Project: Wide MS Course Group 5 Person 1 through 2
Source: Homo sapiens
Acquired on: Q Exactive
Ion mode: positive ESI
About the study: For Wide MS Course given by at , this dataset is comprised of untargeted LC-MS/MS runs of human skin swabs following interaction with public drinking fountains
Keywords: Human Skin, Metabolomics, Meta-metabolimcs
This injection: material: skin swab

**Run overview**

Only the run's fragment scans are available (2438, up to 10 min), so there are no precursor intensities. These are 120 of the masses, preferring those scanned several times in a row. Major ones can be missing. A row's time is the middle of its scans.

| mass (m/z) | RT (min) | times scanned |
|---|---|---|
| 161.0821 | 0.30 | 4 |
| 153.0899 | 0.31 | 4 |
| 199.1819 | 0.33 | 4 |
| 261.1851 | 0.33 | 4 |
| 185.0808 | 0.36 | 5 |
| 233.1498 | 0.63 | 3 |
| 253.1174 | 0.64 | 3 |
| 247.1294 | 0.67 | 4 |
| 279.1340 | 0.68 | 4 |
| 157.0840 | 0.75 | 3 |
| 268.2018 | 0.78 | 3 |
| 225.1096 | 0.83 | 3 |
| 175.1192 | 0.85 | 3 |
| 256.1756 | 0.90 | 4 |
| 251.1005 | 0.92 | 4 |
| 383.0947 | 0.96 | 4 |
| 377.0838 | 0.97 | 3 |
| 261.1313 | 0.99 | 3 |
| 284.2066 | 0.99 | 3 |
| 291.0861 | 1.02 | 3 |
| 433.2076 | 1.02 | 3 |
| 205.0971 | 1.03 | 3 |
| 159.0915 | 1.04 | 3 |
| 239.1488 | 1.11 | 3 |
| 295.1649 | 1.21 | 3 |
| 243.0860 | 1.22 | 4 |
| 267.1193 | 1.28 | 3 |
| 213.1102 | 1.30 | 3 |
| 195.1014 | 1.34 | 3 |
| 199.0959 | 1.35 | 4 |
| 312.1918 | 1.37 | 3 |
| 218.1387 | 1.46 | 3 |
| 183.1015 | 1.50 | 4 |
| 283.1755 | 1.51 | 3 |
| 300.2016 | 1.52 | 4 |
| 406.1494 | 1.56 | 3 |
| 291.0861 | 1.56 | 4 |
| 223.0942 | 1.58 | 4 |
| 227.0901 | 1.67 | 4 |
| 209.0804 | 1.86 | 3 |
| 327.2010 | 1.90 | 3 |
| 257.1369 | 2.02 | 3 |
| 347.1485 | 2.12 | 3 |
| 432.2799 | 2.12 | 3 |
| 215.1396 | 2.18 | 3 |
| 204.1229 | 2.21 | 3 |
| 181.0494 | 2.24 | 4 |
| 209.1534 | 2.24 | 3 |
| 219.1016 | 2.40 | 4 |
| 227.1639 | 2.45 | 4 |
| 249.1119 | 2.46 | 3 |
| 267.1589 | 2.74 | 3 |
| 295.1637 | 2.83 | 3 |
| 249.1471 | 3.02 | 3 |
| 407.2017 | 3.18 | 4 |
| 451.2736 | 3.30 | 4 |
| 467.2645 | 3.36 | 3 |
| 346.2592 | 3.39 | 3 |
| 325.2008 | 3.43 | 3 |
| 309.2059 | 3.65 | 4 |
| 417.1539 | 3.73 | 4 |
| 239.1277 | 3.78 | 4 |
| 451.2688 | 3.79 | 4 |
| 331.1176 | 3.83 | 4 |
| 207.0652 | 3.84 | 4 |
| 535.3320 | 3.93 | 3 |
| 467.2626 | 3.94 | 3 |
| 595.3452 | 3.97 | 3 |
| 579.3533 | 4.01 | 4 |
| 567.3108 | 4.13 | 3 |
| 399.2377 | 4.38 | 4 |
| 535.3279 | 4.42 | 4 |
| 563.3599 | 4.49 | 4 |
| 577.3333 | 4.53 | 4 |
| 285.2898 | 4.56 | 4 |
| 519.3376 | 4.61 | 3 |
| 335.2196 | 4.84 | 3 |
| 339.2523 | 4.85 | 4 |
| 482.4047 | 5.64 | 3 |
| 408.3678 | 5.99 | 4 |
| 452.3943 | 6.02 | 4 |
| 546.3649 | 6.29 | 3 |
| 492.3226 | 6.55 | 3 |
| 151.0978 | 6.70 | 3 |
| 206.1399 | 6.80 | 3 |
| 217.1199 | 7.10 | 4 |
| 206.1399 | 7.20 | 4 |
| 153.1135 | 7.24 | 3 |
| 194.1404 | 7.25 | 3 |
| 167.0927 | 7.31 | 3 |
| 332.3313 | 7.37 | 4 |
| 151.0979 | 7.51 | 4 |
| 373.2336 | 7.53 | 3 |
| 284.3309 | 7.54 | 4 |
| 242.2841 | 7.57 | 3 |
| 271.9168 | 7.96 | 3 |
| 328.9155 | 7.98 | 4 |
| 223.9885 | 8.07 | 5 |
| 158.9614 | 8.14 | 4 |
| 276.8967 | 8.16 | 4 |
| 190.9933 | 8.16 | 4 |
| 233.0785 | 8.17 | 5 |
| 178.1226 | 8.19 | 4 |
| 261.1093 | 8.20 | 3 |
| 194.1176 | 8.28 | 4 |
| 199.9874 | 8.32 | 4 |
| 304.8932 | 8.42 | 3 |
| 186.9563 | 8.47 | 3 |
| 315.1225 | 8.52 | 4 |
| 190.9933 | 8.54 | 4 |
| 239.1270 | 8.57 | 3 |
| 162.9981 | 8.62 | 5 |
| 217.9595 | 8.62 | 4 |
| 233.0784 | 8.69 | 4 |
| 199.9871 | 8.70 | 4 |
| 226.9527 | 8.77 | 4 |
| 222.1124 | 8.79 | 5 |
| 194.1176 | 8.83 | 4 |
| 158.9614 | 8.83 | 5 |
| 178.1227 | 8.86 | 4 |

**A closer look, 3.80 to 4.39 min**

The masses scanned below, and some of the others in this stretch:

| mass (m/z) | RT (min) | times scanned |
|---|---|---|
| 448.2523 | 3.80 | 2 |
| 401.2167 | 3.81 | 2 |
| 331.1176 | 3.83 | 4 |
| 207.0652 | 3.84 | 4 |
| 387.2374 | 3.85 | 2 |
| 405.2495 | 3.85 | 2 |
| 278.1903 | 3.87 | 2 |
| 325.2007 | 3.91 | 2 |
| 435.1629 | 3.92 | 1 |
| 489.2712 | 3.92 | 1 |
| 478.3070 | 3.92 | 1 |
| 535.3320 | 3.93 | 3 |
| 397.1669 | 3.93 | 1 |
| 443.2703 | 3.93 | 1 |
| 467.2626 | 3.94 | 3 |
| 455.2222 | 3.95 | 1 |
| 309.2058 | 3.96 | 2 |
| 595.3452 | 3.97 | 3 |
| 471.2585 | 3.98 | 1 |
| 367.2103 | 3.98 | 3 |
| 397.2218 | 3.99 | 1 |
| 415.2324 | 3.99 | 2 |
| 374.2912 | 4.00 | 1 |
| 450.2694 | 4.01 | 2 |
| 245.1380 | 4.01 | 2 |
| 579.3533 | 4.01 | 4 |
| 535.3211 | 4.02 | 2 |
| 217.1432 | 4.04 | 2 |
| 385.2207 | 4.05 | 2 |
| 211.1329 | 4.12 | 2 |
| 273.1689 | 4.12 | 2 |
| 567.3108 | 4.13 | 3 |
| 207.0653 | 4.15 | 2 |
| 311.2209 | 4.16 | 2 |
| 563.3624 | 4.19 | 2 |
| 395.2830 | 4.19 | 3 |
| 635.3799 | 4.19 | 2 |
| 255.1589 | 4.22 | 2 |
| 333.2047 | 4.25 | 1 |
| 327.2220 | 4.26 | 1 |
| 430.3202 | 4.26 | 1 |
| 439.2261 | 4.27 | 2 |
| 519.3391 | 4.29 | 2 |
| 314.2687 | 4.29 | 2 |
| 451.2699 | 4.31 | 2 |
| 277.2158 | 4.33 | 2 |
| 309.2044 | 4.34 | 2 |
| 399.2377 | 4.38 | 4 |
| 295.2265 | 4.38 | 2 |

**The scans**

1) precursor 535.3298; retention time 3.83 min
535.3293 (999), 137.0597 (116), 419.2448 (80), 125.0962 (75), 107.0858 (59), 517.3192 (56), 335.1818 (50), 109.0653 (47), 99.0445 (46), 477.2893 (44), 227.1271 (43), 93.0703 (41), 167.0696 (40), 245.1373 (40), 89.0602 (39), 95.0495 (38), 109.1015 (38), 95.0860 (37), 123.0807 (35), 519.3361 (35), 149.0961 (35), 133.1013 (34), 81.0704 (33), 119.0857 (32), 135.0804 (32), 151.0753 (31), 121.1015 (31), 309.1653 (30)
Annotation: Precursor loses H2O to 517.3192. Formula candidates: C27H51O8S+, score 0.57; C29H48N2O5P+, score 0.41. Top candidate: [M+H]+ of C27H50O8S. Assuming C27H51O8S+: peaks explained: 517.3192 C27H49O7S+, 477.2893 C24H45O7S+, 419.2448 C21H39O6S+, 227.1271 C12H19O4+, 167.0696 C9H11O3+, 151.0753 C9H11O2+, 149.0961 C10H13O+, 137.0597 C8H9O2+, 135.0804 C9H11O+, 133.1013 C10H13+, 125.0962 C8H13O+, 123.0807 C8H11O+, 121.1015 C9H13+, 119.0857 C9H11+, 109.1015 C8H13+, 109.0653 C7H9O+, 107.0858 C8H11+, 99.0445 C5H7O2+, 95.0860 C7H11+, 95.0495 C6H7O+, 93.0703 C7H9+, 81.0704 C6H9+.

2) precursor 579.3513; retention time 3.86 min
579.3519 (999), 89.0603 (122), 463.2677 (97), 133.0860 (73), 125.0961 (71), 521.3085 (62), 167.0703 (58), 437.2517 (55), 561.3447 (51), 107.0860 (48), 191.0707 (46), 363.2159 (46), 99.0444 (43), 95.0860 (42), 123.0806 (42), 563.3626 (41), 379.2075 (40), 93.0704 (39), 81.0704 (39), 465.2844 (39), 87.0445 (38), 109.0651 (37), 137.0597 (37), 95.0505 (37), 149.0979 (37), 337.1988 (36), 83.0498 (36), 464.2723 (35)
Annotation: Ion formula probably C32H51O9+. This scan alone may not settle the call. (p = 0.76).
Peak formulas, by exact mass: 81.0704 = C6H9+; 83.0498 = C5H7O+; 87.0445 = C4H7O2+; 93.0704 = C7H9+; 95.0860 = C7H11+; 99.0444 = C5H7O2+; 107.0860 = C8H11+; 109.0651 = C7H9O+; 123.0806 = C8H11O+; 125.0961 = C8H13O+; 137.0597 = C8H9O2+; 167.0703 = C9H11O3+; 191.0707 = C11H11O3+; 363.2159 = C21H31O5+; 437.2517 = C24H37O7+; 463.2677 = C26H39O7+; 465.2844 = C26H41O7+; 521.3085 = C29H45O8+ loss of C3H6O; 561.3447 = C32H49O8+ loss of H2O; 579.3519 = C32H51O9+ precursor

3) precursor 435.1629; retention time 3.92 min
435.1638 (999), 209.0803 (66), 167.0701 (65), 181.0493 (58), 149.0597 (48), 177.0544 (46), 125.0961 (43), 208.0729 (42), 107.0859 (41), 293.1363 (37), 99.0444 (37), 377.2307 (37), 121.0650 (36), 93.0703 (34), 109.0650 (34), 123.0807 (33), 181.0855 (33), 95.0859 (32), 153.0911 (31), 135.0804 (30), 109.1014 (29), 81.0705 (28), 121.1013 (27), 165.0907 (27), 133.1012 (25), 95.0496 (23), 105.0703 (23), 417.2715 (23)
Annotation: Ion formula probably C20H28NaO9+. This scan alone may not settle the call. (p = 0.80).
Peak formulas, by exact mass: 81.0705 = C6H9+; 93.0703 = C7H9+; 95.0496 = C6H7O+; 95.0859 = C7H11+; 99.0444 = C5H7O2+; 105.0703 = C8H9+; 107.0859 = C8H11+; 109.0650 = C7H9O+; 109.1014 = C8H13+; 121.0650 = C8H9O+; 121.1013 = C9H13+; 123.0807 = C8H11O+; 125.0961 = C8H13O+; 133.1012 = C10H13+; 135.0804 = C9H11O+; 149.0597 = C9H9O2+; 153.0911 = C9H13O2+; 165.0907 = C10H13O2+; 167.0701 = C9H11O3+; 177.0544 = C10H9O3+; 181.0493 = C9H9O4+; 181.0855 = C10H13O3+; 208.0729 = C11H12O4+•; 209.0803 = C11H13O4+; 293.1363 = C14H22NaO5+; 435.1638 = C20H28NaO9+ precursor

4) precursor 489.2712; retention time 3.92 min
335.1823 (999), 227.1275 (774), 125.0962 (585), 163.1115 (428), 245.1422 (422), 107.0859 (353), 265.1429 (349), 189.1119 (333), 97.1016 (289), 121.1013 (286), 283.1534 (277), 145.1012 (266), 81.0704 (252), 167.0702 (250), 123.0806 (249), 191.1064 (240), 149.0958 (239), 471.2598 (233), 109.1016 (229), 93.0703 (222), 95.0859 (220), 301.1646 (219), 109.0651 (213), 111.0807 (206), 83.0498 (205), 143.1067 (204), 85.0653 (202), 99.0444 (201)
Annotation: Ion formula C24H41O10+; adduct and structure open. (p = 0.98).
Peak formulas, by exact mass: 81.0704 = C6H9+; 83.0498 = C5H7O+; 85.0653 = C5H9O+; 93.0703 = C7H9+; 95.0859 = C7H11+; 97.1016 = C7H13+; 99.0444 = C5H7O2+; 107.0859 = C8H11+; 109.0651 = C7H9O+; 109.1016 = C8H13+; 111.0807 = C7H11O+; 121.1013 = C9H13+; 123.0806 = C8H11O+; 125.0962 = C8H13O+; 143.1067 = C8H15O2+; 145.1012 = C11H13+; 149.0958 = C10H13O+; 163.1115 = C11H15O+; 167.0702 = C9H11O3+; 189.1119 = C9H17O4+; 191.1064 = C12H15O2+; 227.1275 = C12H19O4+; 265.1429 = C15H21O4+; 283.1534 = C15H23O5+; 301.1646 = C15H25O6+; 471.2598 = C24H39O9+ loss of H2O

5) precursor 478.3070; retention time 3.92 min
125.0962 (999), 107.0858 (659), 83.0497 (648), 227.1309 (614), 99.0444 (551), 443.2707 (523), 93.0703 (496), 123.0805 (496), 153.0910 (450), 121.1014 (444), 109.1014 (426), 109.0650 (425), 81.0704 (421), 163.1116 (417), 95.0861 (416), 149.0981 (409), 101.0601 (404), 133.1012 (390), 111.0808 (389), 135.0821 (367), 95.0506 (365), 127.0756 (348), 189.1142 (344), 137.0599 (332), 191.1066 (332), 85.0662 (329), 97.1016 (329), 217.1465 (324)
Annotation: Precursor loses H2O + NH3 to 443.2707. Low-mass fragments fit 133.1012 C10H13+, 127.0756 C7H11O2+, 121.1014 C9H13+, 111.0808 C7H11O+, 109.1014 C8H13+, 109.0650 C7H9O+, 107.0858 C8H11+, 101.0601 C5H9O2+, 99.0444 C5H7O2+, 97.1016 C7H13+, 95.0861 C7H11+, 93.0703 C7H9+, 83.0497 C5H7O+, 81.0704 C6H9+.

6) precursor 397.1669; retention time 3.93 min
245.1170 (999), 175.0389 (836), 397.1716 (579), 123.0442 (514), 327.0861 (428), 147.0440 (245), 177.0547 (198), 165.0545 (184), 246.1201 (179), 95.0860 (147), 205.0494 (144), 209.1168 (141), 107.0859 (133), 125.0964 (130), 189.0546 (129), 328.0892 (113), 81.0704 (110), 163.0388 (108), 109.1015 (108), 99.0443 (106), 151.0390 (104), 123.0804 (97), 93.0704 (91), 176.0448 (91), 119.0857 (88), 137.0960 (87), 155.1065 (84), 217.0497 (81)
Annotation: Low-mass fragments fit 125.0964 C8H13O+, 119.0857 C9H11+, 109.1015 C8H13+, 107.0859 C8H11+, 99.0443 C5H7O2+, 95.0860 C7H11+, 93.0704 C7H9+, 81.0704 C6H9+.

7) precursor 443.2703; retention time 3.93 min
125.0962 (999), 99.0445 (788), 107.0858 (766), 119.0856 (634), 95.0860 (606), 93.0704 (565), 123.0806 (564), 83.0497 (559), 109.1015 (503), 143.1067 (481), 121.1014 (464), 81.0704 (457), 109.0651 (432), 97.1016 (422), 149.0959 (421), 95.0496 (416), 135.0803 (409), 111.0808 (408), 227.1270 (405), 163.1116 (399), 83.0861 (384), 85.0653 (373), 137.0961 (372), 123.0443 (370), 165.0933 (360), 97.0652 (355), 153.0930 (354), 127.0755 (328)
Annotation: Low-mass fragments fit 123.0806 C8H11O+, 123.0443 C7H7O2+, 121.1014 C9H13+, 119.0856 C9H11+, 111.0808 C7H11O+, 109.1015 C8H13+, 109.0651 C7H9O+, 107.0858 C8H11+, 99.0445 C5H7O2+, 97.1016 C7H13+, 97.0652 C6H9O+, 95.0860 C7H11+, 95.0496 C6H7O+, 93.0704 C7H9+, 85.0653 C5H9O+, 83.0861 C6H11+, 83.0497 C5H7O+, 81.0704 C6H9+.

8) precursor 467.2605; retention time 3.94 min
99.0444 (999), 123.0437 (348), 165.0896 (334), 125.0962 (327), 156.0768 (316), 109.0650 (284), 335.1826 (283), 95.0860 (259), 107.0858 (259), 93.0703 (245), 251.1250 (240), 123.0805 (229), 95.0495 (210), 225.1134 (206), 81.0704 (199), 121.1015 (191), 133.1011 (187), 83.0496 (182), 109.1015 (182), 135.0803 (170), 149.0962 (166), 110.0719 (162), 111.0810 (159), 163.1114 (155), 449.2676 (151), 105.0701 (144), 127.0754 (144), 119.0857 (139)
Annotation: Low-mass fragments fit 133.1011 C10H13+, 121.1015 C9H13+, 119.0857 C9H11+, 111.0810 C7H11O+, 109.1015 C8H13+, 109.0650 C7H9O+, 107.0858 C8H11+, 105.0701 C8H9+, 99.0444 C5H7O2+, 95.0860 C7H11+, 95.0495 C6H7O+, 93.0703 C7H9+, 83.0496 C5H7O+, 81.0704 C6H9+.

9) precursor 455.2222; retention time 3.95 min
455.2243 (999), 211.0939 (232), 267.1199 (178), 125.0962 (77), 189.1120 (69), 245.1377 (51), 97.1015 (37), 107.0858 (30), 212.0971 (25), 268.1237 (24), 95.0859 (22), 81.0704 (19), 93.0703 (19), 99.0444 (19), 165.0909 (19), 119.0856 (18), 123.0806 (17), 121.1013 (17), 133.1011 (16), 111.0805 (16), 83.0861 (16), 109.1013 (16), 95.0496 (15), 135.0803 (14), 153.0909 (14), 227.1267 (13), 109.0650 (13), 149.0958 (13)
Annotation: Ion formula probably C21H36NaO9+.
Peak formulas, by exact mass: 81.0704 = C6H9+; 83.0861 = C6H11+; 93.0703 = C7H9+; 95.0496 = C6H7O+; 95.0859 = C7H11+; 97.1015 = C7H13+; 99.0444 = C5H7O2+; 107.0858 = C8H11+; 109.0650 = C7H9O+; 109.1013 = C8H13+; 111.0805 = C7H11O+; 119.0856 = C9H11+; 121.1013 = C9H13+; 123.0806 = C8H11O+; 125.0962 = C8H13O+; 133.1011 = C10H13+; 135.0803 = C9H11O+; 149.0958 = C10H13O+; 153.0909 = C9H13O2+; 165.0909 = C10H13O2+; 189.1120 = C9H17O4+; 211.0939 = C9H16NaO4+; 245.1377 = C12H21O5+; 267.1199 = C12H20NaO5+; 455.2243 = C21H36NaO9+ precursor

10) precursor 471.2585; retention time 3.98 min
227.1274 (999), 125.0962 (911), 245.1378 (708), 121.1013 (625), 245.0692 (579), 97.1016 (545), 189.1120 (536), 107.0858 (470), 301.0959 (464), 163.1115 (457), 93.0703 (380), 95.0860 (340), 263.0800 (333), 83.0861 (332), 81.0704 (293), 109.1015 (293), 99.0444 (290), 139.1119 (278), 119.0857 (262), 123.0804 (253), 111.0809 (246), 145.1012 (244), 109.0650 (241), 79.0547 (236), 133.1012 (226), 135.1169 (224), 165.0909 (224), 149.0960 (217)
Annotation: Low-mass fragments fit 145.1012 C11H13+, 135.1169 C10H15+, 133.1012 C10H13+, 121.1013 C9H13+, 119.0857 C9H11+, 111.0809 C7H11O+, 109.1015 C8H13+, 109.0650 C7H9O+, 107.0858 C8H11+, 99.0444 C5H7O2+, 97.1016 C7H13+, 95.0860 C7H11+, 93.0703 C7H9+, 83.0861 C6H11+, 81.0704 C6H9+, 79.0547 C6H7+.

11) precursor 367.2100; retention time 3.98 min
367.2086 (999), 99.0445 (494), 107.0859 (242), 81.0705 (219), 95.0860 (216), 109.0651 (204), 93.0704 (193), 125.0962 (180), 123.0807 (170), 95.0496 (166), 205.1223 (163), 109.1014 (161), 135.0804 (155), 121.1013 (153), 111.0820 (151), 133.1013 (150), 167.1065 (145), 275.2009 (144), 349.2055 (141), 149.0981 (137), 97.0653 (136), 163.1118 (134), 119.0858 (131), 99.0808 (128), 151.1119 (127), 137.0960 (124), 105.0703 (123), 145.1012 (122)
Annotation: Low-mass fragments fit 145.1012 C11H13+, 133.1013 C10H13+, 123.0807 C8H11O+, 121.1013 C9H13+, 119.0858 C9H11+, 109.1014 C8H13+, 109.0651 C7H9O+, 107.0859 C8H11+, 105.0703 C8H9+, 99.0808 C6H11O+, 99.0445 C5H7O2+, 97.0653 C6H9O+, 95.0860 C7H11+, 95.0496 C6H7O+, 93.0704 C7H9+, 81.0705 C6H9+. Formula candidates: C20H31O6+, score 0.38.

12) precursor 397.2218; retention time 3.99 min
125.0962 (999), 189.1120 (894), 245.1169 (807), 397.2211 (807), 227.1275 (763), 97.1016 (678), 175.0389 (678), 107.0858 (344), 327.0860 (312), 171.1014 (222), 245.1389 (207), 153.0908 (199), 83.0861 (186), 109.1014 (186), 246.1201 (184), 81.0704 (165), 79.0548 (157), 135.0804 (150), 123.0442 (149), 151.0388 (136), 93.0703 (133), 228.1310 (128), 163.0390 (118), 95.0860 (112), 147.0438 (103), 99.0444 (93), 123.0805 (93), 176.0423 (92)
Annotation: Ion formula probably C21H33O7+. May be an in-source fragment. (p = 0.64).
Peak formulas, by exact mass: 79.0548 = C6H7+; 81.0704 = C6H9+; 83.0861 = C6H11+; 93.0703 = C7H9+; 95.0860 = C7H11+; 97.1016 = C7H13+; 99.0444 = C5H7O2+; 107.0858 = C8H11+; 109.1014 = C8H13+; 123.0442 = C7H7O2+; 123.0805 = C8H11O+; 125.0962 = C8H13O+; 135.0804 = C9H11O+; 147.0438 = C9H7O2+; 151.0388 = C8H7O3+; 153.0908 = C9H13O2+; 163.0390 = C9H7O3+; 171.1014 = C9H15O3+; 175.0389 = C10H7O3+; 189.1120 = C9H17O4+; 227.1275 = C12H19O4+; 245.1389 = C12H21O5+; 397.2211 = C21H33O7+ precursor

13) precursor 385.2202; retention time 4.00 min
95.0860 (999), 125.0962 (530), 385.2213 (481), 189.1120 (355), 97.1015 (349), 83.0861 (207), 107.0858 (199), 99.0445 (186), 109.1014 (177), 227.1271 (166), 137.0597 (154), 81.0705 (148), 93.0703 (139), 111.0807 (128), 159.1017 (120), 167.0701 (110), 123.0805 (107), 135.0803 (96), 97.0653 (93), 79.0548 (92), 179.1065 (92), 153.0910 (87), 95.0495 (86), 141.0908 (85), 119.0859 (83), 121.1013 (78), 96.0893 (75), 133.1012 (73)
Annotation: Ion formula probably C20H33O7+. Another ion of the same compound would help confirm this. (p = 0.53).
Peak formulas, by exact mass: 79.0548 = C6H7+; 81.0705 = C6H9+; 83.0861 = C6H11+; 93.0703 = C7H9+; 95.0495 = C6H7O+; 95.0860 = C7H11+; 97.0653 = C6H9O+; 97.1015 = C7H13+; 99.0445 = C5H7O2+; 107.0858 = C8H11+; 109.1014 = C8H13+; 111.0807 = C7H11O+; 119.0859 = C9H11+; 121.1013 = C9H13+; 123.0805 = C8H11O+; 125.0962 = C8H13O+; 133.1012 = C10H13+; 135.0803 = C9H11O+; 137.0597 = C8H9O2+; 141.0908 = C8H13O2+; 153.0910 = C9H13O2+; 159.1017 = C8H15O3+; 167.0701 = C9H11O3+; 179.1065 = C11H15O2+; 189.1120 = C9H17O4+; 227.1271 = C12H19O4+; 385.2213 = C20H33O7+ precursor

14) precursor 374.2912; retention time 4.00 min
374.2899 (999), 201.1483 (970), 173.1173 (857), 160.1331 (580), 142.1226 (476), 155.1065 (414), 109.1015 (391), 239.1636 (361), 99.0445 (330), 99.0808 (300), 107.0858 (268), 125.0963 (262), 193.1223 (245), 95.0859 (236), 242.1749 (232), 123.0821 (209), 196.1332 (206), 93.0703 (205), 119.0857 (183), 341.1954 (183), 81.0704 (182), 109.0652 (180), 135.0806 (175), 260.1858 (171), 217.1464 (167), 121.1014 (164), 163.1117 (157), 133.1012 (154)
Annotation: Ion formula probably C20H40NO5+. (p = 0.79).
Peak formulas, by exact mass: 81.0704 = C6H9+; 93.0703 = C7H9+; 95.0859 = C7H11+; 99.0445 = C5H7O2+; 99.0808 = C6H11O+; 107.0858 = C8H11+; 109.0652 = C7H9O+; 109.1015 = C8H13+; 119.0857 = C9H11+; 121.1014 = C9H13+; 125.0963 = C8H13O+; 133.1012 = C10H13+; 135.0806 = C9H11O+; 142.1226 = C8H16NO+; 155.1065 = C9H15O2+; 160.1331 = C8H18NO2+; 163.1117 = C11H15O+; 173.1173 = C9H17O3+; 193.1223 = C12H17O2+; 196.1332 = C11H18NO2+; 201.1483 = C11H21O3+; 242.1749 = C13H24NO3+; 260.1858 = C13H26NO4+; 374.2899 = C20H40NO5+ precursor

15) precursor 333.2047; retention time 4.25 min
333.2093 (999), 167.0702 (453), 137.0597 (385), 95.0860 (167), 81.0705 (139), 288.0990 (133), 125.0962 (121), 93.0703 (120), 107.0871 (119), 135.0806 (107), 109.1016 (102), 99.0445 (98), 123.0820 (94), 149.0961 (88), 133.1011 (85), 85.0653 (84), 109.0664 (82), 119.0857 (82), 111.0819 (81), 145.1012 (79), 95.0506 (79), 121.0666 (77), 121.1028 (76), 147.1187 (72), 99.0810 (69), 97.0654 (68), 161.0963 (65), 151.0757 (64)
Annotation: Low-mass fragments fit 145.1012 C11H13+, 133.1011 C10H13+, 119.0857 C9H11+, 109.1016 C8H13+, 99.0810 C6H11O+, 99.0445 C5H7O2+, 97.0654 C6H9O+, 95.0860 C7H11+, 93.0703 C7H9+, 85.0653 C5H9O+, 81.0705 C6H9+. Formula candidates: C20H29O4+, score 0.22. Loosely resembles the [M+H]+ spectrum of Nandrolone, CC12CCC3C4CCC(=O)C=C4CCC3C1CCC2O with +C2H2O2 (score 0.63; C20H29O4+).

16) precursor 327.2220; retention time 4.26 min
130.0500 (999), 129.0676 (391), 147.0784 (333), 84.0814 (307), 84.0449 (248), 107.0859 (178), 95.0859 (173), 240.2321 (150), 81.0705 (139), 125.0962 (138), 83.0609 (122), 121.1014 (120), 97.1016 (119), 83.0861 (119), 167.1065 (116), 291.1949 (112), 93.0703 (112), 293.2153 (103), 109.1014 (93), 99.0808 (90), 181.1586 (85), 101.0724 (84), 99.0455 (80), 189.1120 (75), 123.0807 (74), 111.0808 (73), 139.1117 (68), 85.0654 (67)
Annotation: Low-mass fragments fit 123.0807 C8H11O+, 121.1014 C9H13+, 111.0808 C7H11O+, 109.1014 C8H13+, 107.0859 C8H11+, 99.0808 C6H11O+, 97.1016 C7H13+, 95.0859 C7H11+, 93.0703 C7H9+, 85.0654 C5H9O+, 84.0814 C5H10N+, 84.0449 C4H6NO+, 83.0861 C6H11+, 83.0609 C4H7N2+, 81.0705 C6H9+. Possible markers: 84.0814 (lysine or pipecolate immonium), 84.0449 (glutamate or glutamine fragment).

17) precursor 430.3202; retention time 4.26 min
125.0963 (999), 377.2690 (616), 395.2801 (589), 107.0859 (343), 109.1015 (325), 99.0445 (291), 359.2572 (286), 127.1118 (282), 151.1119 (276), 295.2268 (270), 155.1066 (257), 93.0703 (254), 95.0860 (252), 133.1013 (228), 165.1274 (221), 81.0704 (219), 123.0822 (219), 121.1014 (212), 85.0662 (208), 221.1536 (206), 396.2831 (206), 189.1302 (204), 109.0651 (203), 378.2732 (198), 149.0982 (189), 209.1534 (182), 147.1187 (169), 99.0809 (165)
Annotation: Low-mass fragments fit 133.1013 C10H13+, 125.0963 C8H13O+, 121.1014 C9H13+, 109.1015 C8H13+, 109.0651 C7H9O+, 107.0859 C8H11+, 99.0809 C6H11O+, 99.0445 C5H7O2+, 95.0860 C7H11+, 93.0703 C7H9+, 81.0704 C6H9+.

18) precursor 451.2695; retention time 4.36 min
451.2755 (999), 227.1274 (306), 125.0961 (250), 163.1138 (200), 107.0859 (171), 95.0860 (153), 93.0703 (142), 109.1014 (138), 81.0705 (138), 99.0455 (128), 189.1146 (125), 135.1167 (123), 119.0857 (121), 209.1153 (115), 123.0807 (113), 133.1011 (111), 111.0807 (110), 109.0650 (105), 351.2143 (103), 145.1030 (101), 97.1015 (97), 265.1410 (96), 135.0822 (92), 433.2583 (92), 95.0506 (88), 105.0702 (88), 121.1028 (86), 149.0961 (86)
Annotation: Precursor loses H2O to 433.2583. Low-mass fragments fit 135.1167 C10H15+, 133.1011 C10H13+, 123.0807 C8H11O+, 119.0857 C9H11+, 111.0807 C7H11O+, 109.1014 C8H13+, 109.0650 C7H9O+, 107.0859 C8H11+, 105.0702 C8H9+, 97.1015 C7H13+, 95.0860 C7H11+, 93.0703 C7H9+, 81.0705 C6H9+.

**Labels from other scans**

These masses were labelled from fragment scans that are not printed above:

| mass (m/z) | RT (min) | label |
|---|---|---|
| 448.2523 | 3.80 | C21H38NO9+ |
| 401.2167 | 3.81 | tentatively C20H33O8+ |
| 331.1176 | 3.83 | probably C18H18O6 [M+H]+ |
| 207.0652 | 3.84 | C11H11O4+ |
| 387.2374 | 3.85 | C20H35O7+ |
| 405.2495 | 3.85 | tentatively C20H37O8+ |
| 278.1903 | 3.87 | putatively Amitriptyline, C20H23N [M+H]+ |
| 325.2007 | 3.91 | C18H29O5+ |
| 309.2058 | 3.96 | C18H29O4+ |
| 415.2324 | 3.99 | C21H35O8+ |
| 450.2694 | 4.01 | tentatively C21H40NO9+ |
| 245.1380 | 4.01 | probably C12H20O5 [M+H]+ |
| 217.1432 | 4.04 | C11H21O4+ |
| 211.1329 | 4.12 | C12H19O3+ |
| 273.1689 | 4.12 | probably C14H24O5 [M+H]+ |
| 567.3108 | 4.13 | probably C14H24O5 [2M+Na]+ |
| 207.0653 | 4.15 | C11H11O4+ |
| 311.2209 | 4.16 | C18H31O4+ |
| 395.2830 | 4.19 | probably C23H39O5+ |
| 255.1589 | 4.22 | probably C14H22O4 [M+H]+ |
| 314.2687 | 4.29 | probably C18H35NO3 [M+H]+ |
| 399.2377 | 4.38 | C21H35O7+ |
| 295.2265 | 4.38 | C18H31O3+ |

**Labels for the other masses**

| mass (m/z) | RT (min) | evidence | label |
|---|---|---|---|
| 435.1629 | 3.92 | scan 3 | tentatively C20H28NaO9+ |
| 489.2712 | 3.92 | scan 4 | C24H41O10+ |
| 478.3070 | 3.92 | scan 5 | unlabelled |
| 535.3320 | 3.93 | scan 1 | unlabelled |
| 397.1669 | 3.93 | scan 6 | unlabelled |
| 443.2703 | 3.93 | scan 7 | unlabelled |
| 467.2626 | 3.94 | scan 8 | unlabelled |
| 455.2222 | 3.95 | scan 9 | tentatively C21H36NaO9+ |
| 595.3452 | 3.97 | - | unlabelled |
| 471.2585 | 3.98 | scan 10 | unlabelled |
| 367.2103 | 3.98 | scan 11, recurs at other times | unlabelled (perhaps background, or a peak's tail) |
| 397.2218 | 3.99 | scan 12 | tentatively C21H33O7+ |
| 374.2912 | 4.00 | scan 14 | tentatively C20H40NO5+ |
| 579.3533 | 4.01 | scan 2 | tentatively C32H51O9+ |
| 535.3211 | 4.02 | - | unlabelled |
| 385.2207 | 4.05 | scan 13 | tentatively C20H33O7+ |
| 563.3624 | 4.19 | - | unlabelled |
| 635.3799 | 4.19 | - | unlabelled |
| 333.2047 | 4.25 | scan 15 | unlabelled |
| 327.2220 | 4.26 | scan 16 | unlabelled |
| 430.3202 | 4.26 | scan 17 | unlabelled |
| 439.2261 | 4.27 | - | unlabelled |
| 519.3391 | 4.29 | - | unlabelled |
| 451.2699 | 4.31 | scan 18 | unlabelled |
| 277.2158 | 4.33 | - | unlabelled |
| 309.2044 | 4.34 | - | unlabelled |